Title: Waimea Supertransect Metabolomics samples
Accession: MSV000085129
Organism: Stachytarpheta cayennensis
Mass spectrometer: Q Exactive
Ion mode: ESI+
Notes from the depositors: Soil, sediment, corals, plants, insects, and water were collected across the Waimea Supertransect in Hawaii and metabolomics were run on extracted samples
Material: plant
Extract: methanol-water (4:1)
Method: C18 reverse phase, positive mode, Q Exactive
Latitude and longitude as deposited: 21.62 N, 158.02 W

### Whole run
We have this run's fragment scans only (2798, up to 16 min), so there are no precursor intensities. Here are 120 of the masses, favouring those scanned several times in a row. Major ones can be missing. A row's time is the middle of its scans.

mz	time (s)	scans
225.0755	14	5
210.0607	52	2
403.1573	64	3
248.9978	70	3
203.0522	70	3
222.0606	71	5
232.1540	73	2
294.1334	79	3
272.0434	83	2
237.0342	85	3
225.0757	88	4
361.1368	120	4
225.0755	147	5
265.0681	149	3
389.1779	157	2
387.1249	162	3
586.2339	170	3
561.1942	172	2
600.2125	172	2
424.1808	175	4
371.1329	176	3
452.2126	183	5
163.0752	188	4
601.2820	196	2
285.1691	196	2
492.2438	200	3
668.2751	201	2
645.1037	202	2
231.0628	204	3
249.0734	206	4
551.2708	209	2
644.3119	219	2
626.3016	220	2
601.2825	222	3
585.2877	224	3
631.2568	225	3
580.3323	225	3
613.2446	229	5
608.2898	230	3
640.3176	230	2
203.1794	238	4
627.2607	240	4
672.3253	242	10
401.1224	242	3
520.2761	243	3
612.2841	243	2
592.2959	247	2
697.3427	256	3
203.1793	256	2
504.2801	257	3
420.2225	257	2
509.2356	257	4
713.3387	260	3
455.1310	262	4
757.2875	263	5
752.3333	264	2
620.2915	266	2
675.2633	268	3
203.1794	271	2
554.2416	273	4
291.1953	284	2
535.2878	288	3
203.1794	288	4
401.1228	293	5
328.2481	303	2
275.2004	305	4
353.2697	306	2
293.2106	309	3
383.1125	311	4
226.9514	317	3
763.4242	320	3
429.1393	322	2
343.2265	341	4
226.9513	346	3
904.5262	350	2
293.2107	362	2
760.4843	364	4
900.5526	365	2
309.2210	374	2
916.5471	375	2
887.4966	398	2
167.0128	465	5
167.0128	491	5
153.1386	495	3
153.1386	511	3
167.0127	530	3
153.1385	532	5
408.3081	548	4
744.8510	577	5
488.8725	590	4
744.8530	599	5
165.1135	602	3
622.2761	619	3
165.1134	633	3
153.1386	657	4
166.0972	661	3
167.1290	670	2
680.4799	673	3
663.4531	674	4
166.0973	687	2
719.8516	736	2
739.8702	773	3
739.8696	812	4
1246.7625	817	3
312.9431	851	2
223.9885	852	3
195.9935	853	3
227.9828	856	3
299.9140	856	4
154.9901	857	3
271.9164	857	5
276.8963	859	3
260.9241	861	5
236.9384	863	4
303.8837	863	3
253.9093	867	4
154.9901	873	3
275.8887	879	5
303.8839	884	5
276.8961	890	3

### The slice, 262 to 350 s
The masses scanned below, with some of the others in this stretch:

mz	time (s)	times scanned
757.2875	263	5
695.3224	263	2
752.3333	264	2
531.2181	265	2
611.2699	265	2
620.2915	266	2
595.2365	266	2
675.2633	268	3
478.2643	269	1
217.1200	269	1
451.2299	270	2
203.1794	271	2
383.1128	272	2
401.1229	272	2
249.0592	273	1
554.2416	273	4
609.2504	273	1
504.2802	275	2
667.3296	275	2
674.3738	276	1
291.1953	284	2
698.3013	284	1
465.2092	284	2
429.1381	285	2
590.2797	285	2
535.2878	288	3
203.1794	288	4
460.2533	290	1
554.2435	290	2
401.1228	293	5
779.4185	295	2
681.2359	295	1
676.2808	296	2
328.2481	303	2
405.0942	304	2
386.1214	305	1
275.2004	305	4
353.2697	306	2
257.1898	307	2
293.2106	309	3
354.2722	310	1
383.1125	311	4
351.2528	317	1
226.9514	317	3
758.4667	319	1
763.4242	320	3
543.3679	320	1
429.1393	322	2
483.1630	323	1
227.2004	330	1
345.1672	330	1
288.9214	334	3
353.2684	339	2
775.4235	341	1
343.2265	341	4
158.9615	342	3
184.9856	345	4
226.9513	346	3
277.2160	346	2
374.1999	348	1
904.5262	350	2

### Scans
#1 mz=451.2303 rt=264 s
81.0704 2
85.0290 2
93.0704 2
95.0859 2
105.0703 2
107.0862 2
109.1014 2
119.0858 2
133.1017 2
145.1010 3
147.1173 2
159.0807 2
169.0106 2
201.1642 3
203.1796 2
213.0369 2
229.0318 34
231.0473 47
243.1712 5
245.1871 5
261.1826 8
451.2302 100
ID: Ion C22H36NaO8+, likely [M+Na]+ of C22H36O8; structure open.
Fragment ions:
85.0290 = C4H5O2+
93.0704 = C7H9+
95.0859 = C7H11+
105.0703 = C8H9+
107.0862 = C8H11+
133.1017 = C10H13+
145.1010 = C11H13+
159.0807 = C11H11O+
201.1642 = C15H21+
203.1796 = C15H23+
229.0318 = C7H10NaO7+
231.0473 = C7H12NaO7+
245.1871 = C15H26NaO+
261.1826 = C15H26NaO2+
451.2302 = C22H36NaO8+ precursor

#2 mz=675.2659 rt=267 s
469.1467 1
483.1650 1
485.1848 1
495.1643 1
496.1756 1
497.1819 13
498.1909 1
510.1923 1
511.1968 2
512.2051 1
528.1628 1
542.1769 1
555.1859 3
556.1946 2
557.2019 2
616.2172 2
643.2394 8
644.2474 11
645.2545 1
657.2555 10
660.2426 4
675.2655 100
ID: Tentative composition C35H39N4O10+. This scan alone may not settle the call.
Fragment ions:
483.1650 = C26H27O9+
496.1756 = C30H26NO6+
498.1909 = C30H28NO6+
510.1923 = C31H28NO6+
528.1628 = C25H26N3O10+
542.1769 = C26H28N3O10+
555.1859 = C27H29N3O10+•
556.1946 = C27H30N3O10+
557.2019 = C27H31N3O10+•
643.2394 = C34H35N4O9+
644.2474 = C34H36N4O9+•
645.2545 = C34H37N4O9+
657.2555 = C35H37N4O9+
660.2426 = C34H36N4O10+•
675.2655 = C35H39N4O10+ precursor

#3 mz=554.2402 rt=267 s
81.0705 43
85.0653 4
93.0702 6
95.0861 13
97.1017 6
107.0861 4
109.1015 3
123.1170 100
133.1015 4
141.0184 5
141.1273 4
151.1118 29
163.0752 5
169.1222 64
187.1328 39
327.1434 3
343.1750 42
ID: Low-mass fragments fit 151.1118 C10H15O+, 123.1170 C9H15+, 97.1017 C7H13+, 95.0861 C7H11+, 93.0702 C7H9+, 81.0705 C6H9+. Formula candidates: C27H40NO9S+, score 0.28. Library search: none.

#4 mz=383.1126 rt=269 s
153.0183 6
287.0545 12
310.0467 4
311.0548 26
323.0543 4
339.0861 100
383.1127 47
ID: Tentative composition C21H19O7+.
Fragment ions:
153.0183 = C7H5O4+
287.0545 = C15H11O6+
311.0548 = C17H11O6+
339.0861 = C19H15O6+
383.1127 = C21H19O7+ precursor

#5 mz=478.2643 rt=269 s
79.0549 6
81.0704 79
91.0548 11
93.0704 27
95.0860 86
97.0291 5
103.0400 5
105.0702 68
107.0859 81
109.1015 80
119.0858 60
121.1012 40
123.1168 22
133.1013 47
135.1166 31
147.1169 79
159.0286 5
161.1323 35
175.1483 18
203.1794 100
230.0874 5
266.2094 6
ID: Tentative composition C22H40NO10+.
Fragment ions:
79.0549 = C6H7+
81.0704 = C6H9+
91.0548 = C7H7+
93.0704 = C7H9+
95.0860 = C7H11+
97.0291 = C5H5O2+
103.0400 = C4H7O3+
105.0702 = C8H9+
107.0859 = C8H11+
109.1015 = C8H13+
119.0858 = C9H11+
121.1012 = C9H13+
123.1168 = C9H15+
133.1013 = C10H13+
135.1166 = C10H15+
147.1169 = C11H15+
159.0286 = C6H7O5+
161.1323 = C12H17+
175.1483 = C13H19+
203.1794 = C15H23+
230.0874 = C6H16NO8+

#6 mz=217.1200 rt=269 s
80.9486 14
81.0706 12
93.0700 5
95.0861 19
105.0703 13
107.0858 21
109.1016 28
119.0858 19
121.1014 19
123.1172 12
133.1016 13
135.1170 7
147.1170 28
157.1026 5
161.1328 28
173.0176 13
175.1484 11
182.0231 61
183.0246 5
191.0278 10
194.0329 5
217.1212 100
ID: Low-mass fragments fit 161.1328 C12H17+, 147.1170 C11H15+, 135.1170 C10H15+, 133.1016 C10H13+, 123.1172 C9H15+, 121.1014 C9H13+, 119.0858 C9H11+, 109.1016 C8H13+, 107.0858 C8H11+, 105.0703 C8H9+, 95.0861 C7H11+, 93.0700 C7H9+. No formula scored well. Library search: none.

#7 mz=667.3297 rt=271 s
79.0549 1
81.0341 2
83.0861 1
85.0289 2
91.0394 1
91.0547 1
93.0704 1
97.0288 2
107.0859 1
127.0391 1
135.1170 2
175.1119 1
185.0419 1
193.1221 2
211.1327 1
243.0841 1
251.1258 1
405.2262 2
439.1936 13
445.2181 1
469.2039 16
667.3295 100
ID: Ion C32H52NaO13+, likely [M+Na]+ of C32H52O13; structure open.
Fragment ions:
79.0549 = C6H7+
81.0341 = C5H5O+
83.0861 = C6H11+
85.0289 = C4H5O2+
91.0394 = C3H7O3+
91.0547 = C7H7+
93.0704 = C7H9+
97.0288 = C5H5O2+
107.0859 = C8H11+
127.0391 = C6H7O3+
135.1170 = C10H15+
175.1119 = C12H15O+
185.0419 = C6H10NaO5+
193.1221 = C12H17O2+
211.1327 = C12H19O3+
243.0841 = C9H16NaO6+
251.1258 = C12H20NaO4+
405.2262 = C21H34NaO6+
439.1936 = C20H32NaO9+
469.2039 = C21H34NaO10+
667.3295 = C32H52NaO13+ precursor

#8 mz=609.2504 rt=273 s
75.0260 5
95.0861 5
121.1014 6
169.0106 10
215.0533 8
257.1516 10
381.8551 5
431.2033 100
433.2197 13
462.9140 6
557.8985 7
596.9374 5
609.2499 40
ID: Tentative composition C28H42NaO13+.
Fragment ions:
95.0861 = C7H11+
121.1014 = C9H13+
169.0106 = C5H6NaO5+
215.0533 = C7H12NaO6+
257.1516 = C15H22NaO2+
431.2033 = C22H32NaO7+
433.2197 = C22H34NaO7+
609.2499 = C28H42NaO13+ precursor

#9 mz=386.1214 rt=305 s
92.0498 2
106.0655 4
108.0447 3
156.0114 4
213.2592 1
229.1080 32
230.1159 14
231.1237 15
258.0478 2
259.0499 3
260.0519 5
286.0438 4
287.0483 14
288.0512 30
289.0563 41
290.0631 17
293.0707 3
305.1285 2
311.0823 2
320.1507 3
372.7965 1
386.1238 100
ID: Low-mass fragments fit 108.0447 C6H6NO+, 106.0655 C7H8N+. No formula scored well. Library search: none.

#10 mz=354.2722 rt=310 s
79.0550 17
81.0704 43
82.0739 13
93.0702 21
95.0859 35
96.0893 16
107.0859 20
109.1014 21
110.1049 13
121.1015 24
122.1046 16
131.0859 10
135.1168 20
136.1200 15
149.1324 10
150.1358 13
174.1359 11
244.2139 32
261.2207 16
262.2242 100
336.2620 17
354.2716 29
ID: Tentative composition C21H37O4+. What was isolated is the M+1 isotope of that ion.

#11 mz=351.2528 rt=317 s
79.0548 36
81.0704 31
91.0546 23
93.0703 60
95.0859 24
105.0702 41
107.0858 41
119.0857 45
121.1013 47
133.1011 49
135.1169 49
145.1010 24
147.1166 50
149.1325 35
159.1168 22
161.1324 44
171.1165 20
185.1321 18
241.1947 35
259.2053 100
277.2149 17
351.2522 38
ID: Ion C21H35O4+, likely [M+H]+ of C21H34O4; structure open.
Fragment ions:
79.0548 = C6H7+
81.0704 = C6H9+
91.0546 = C7H7+
93.0703 = C7H9+
95.0859 = C7H11+
105.0702 = C8H9+
107.0858 = C8H11+
119.0857 = C9H11+
121.1013 = C9H13+
133.1011 = C10H13+
135.1169 = C10H15+
145.1010 = C11H13+
147.1166 = C11H15+
149.1325 = C11H17+
159.1168 = C12H15+
161.1324 = C12H17+
171.1165 = C13H15+
185.1321 = C14H17+
241.1947 = C18H25+
259.2053 = C18H27O+
351.2522 = C21H35O4+ precursor

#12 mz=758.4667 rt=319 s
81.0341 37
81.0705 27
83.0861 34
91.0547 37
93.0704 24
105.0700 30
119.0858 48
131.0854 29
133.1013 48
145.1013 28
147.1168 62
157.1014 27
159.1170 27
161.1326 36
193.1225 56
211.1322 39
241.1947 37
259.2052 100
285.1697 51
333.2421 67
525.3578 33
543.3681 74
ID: Low-mass fragments fit 161.1326 C12H17+, 159.1170 C12H15+, 157.1014 C12H13+, 147.1168 C11H15+, 145.1013 C11H13+, 133.1013 C10H13+, 131.0854 C10H11+, 119.0858 C9H11+, 105.0700 C8H9+, 93.0704 C7H9+, 91.0547 C7H7+, 83.0861 C6H11+, 81.0705 C6H9+, 81.0341 C5H5O+. Commonly read as 91.0547 (benzyl or tropylium), though other structures fit. No formula scored well. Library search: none. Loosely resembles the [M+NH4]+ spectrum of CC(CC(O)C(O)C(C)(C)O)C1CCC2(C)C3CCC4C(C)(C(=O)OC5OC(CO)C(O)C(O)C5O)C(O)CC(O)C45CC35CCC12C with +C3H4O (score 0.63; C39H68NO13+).

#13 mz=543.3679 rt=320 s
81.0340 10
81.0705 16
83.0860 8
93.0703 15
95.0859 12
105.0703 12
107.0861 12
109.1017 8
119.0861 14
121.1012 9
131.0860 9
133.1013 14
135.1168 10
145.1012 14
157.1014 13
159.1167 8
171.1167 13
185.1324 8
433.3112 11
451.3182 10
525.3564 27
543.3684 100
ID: The ion is C33H51O6+.
Fragment ions:
81.0340 = C5H5O+
81.0705 = C6H9+
83.0860 = C6H11+
93.0703 = C7H9+
95.0859 = C7H11+
105.0703 = C8H9+
107.0861 = C8H11+
109.1017 = C8H13+
119.0861 = C9H11+
121.1012 = C9H13+
131.0860 = C10H11+
133.1013 = C10H13+
135.1168 = C10H15+
145.1012 = C11H13+
157.1014 = C12H13+
159.1167 = C12H15+
171.1167 = C13H15+
185.1324 = C14H17+
433.3112 = C30H41O2+
543.3684 = C33H51O6+ precursor

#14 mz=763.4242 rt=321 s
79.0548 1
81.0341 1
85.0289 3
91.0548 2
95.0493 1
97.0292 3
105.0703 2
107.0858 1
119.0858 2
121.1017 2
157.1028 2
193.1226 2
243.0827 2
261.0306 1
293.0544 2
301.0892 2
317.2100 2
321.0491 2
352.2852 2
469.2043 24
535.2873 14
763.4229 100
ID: Low-mass fragments fit 121.1017 C9H13+, 119.0858 C9H11+, 107.0858 C8H11+, 105.0703 C8H9+, 97.0292 C5H5O2+, 95.0493 C6H7O+, 91.0548 C7H7+, 85.0289 C4H5O2+, 81.0341 C5H5O+, 79.0548 C6H7+. No formula scored well. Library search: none.

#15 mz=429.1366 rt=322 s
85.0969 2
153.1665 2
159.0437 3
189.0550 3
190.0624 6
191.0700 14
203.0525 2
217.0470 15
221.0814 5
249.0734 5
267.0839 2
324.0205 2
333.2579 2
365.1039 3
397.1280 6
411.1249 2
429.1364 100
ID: Tentative composition C17H26NaO11+.
Possible structures for C17H26O11 [M+Na]+ (probability):
0.38 Ipolamiide, COC(=O)C1=COC(OC2OC(CO)C(O)C(O)C2O)C2C(C)(O)CCC12O
0.03 Shanzhiside methyl ester, COC(=O)C1=COC(OC2OC(CO)C(O)C(O)C2O)C2C1C(O)CC2(C)O
0.59 not listed
Fragment ions:
159.0437 = C10H7O2+
189.0550 = C11H9O3+
190.0624 = C11H10O3+•
191.0700 = C11H11O3+
203.0525 = C6H12NaO6+
217.0470 = C10H10NaO4+
221.0814 = C12H13O4+
249.0734 = C11H14NaO5+
267.0839 = C11H16NaO6+
429.1364 = C17H26NaO11+ precursor

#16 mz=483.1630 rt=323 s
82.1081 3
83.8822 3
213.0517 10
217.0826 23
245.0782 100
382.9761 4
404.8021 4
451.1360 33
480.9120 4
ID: Tentative composition C24H28NaO9+.
Possible structures for C24H28O9 [M+Na]+ (probability):
0.36 COC(=O)C=CC1=CC2C(=O)C(OC)(OC)C1C(C(=O)OC)C2c1ccc(OC)c(OC)c1
0.64 not listed
Fragment ions:
213.0517 = C11H10NaO3+
245.0782 = C12H14NaO4+
451.1360 = C23H24NaO8+

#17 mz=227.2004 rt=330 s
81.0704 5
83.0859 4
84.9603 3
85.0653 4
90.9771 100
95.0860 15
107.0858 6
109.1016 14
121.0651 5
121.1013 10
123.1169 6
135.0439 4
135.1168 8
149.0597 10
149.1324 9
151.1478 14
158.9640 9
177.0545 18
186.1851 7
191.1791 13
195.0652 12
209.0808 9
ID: Ion C14H27O2+, likely [M+H]+ of C14H26O2; structure open. Some main peaks are unassigned, so the spectrum may be mixed.

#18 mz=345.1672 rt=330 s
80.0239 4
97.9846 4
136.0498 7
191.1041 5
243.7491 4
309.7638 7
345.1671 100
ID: Ion C18H26NaO5+, likely [M+Na]+ of C18H26O5; structure open. This scan alone may not settle the call.
Fragment ions:
191.1041 = C10H16NaO2+
345.1671 = C18H26NaO5+ precursor

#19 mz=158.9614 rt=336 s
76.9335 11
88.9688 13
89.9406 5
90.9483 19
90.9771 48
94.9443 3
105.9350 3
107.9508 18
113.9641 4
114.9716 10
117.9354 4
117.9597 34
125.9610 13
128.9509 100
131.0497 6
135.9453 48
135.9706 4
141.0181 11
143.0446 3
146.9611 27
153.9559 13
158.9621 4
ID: Reads as salt cluster ion.

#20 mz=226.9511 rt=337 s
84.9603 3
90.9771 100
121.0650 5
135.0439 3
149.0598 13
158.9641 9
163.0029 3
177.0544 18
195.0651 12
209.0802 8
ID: Reads as salt cluster ion. This scan alone may not settle the call.

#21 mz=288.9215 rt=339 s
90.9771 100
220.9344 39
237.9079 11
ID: Reads as inorganic or metal-containing ion.

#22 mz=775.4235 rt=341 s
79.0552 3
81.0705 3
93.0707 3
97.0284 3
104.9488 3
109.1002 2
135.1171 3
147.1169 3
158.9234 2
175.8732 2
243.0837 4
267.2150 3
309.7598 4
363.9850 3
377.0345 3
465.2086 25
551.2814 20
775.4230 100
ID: Tentative composition C40H64NaO13+.
Fragment ions:
79.0552 = C6H7+
81.0705 = C6H9+
93.0707 = C7H9+
97.0284 = C5H5O2+
135.1171 = C10H15+
147.1169 = C11H15+
243.0837 = C9H16NaO6+
465.2086 = C22H34NaO9+
775.4230 = C40H64NaO13+ precursor

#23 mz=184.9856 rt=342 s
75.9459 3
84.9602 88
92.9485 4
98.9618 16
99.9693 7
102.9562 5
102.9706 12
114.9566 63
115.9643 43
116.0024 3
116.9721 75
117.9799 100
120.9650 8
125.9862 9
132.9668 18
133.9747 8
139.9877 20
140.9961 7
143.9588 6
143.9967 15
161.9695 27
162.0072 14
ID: Reads as inorganic or metal-containing ion.

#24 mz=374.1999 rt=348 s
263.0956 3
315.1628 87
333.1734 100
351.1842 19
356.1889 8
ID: Formula candidates: C18H32NO5S+, score 0.25. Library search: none.

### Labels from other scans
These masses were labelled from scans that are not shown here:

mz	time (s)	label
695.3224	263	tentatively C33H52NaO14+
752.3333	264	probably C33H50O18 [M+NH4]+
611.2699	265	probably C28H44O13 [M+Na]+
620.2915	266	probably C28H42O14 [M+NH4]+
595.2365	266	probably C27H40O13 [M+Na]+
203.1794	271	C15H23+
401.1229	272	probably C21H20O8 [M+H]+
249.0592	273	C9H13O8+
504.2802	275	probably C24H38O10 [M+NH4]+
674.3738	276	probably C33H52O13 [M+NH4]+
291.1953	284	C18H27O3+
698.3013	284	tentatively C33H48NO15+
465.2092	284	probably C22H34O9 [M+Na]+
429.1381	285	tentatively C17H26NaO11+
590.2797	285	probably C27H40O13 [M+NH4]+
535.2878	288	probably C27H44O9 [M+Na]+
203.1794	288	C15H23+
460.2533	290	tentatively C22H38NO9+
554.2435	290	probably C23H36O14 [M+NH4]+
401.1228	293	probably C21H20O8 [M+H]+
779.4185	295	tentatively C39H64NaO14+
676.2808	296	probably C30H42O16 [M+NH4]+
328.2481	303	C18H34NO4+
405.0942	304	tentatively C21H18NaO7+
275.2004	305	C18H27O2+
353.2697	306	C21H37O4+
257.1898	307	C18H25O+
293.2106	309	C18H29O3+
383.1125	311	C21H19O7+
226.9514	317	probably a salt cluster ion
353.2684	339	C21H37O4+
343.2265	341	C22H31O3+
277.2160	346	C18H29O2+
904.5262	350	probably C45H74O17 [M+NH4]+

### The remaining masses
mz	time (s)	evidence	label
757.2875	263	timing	probably [M+Na]+ of the molecule that gives 752.3333 (C33H50O18)
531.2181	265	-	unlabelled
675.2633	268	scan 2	tentatively C35H39N4O10+
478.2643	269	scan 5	tentatively C22H40NO10+
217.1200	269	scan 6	unlabelled
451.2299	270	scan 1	probably C22H36O8 [M+Na]+
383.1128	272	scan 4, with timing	probably [M+H-H2O]+ of the molecule that gives 401.1229 (C21H20O8)
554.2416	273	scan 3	unlabelled
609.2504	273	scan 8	tentatively C28H42NaO13+
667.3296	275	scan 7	probably C32H52O13 [M+Na]+
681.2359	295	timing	probably [M+Na]+ of the molecule that gives 676.2808 (C30H42O16)
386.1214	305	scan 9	unlabelled
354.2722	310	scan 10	perhaps an isotope peak of C21H37O4+
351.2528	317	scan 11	probably C21H34O4 [M+H]+
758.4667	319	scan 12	unlabelled
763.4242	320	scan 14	unlabelled
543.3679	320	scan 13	C33H51O6+
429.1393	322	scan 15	tentatively C17H26NaO11+
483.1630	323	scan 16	tentatively C24H28NaO9+
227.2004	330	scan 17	probably C14H26O2 [M+H]+ (the spectrum may be mixed)
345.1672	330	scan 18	probably C18H26O5 [M+Na]+
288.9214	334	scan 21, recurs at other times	probably an inorganic or metal-containing ion (perhaps background, or a peak's tail)
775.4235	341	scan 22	tentatively C40H64NaO13+
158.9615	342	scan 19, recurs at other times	probably a salt cluster ion (perhaps background, or a peak's tail)
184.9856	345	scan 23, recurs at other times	probably an inorganic or metal-containing ion (perhaps background, or a peak's tail)
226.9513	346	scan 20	probably a salt cluster ion
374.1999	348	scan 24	unlabelled

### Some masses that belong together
- At 264 s, 2 masses probably come from one molecule, C33H50O18: 752.3333 [M+NH4]+ and 757.2875 [M+Na]+.
- At 272 s, 2 masses probably come from one molecule, C21H20O8: 401.1229 [M+H]+ and 383.1128 [M+H-H2O]+.
- At 296 s, 2 masses probably come from one molecule, C30H42O16: 676.2808 [M+NH4]+ and 681.2359 [M+Na]+.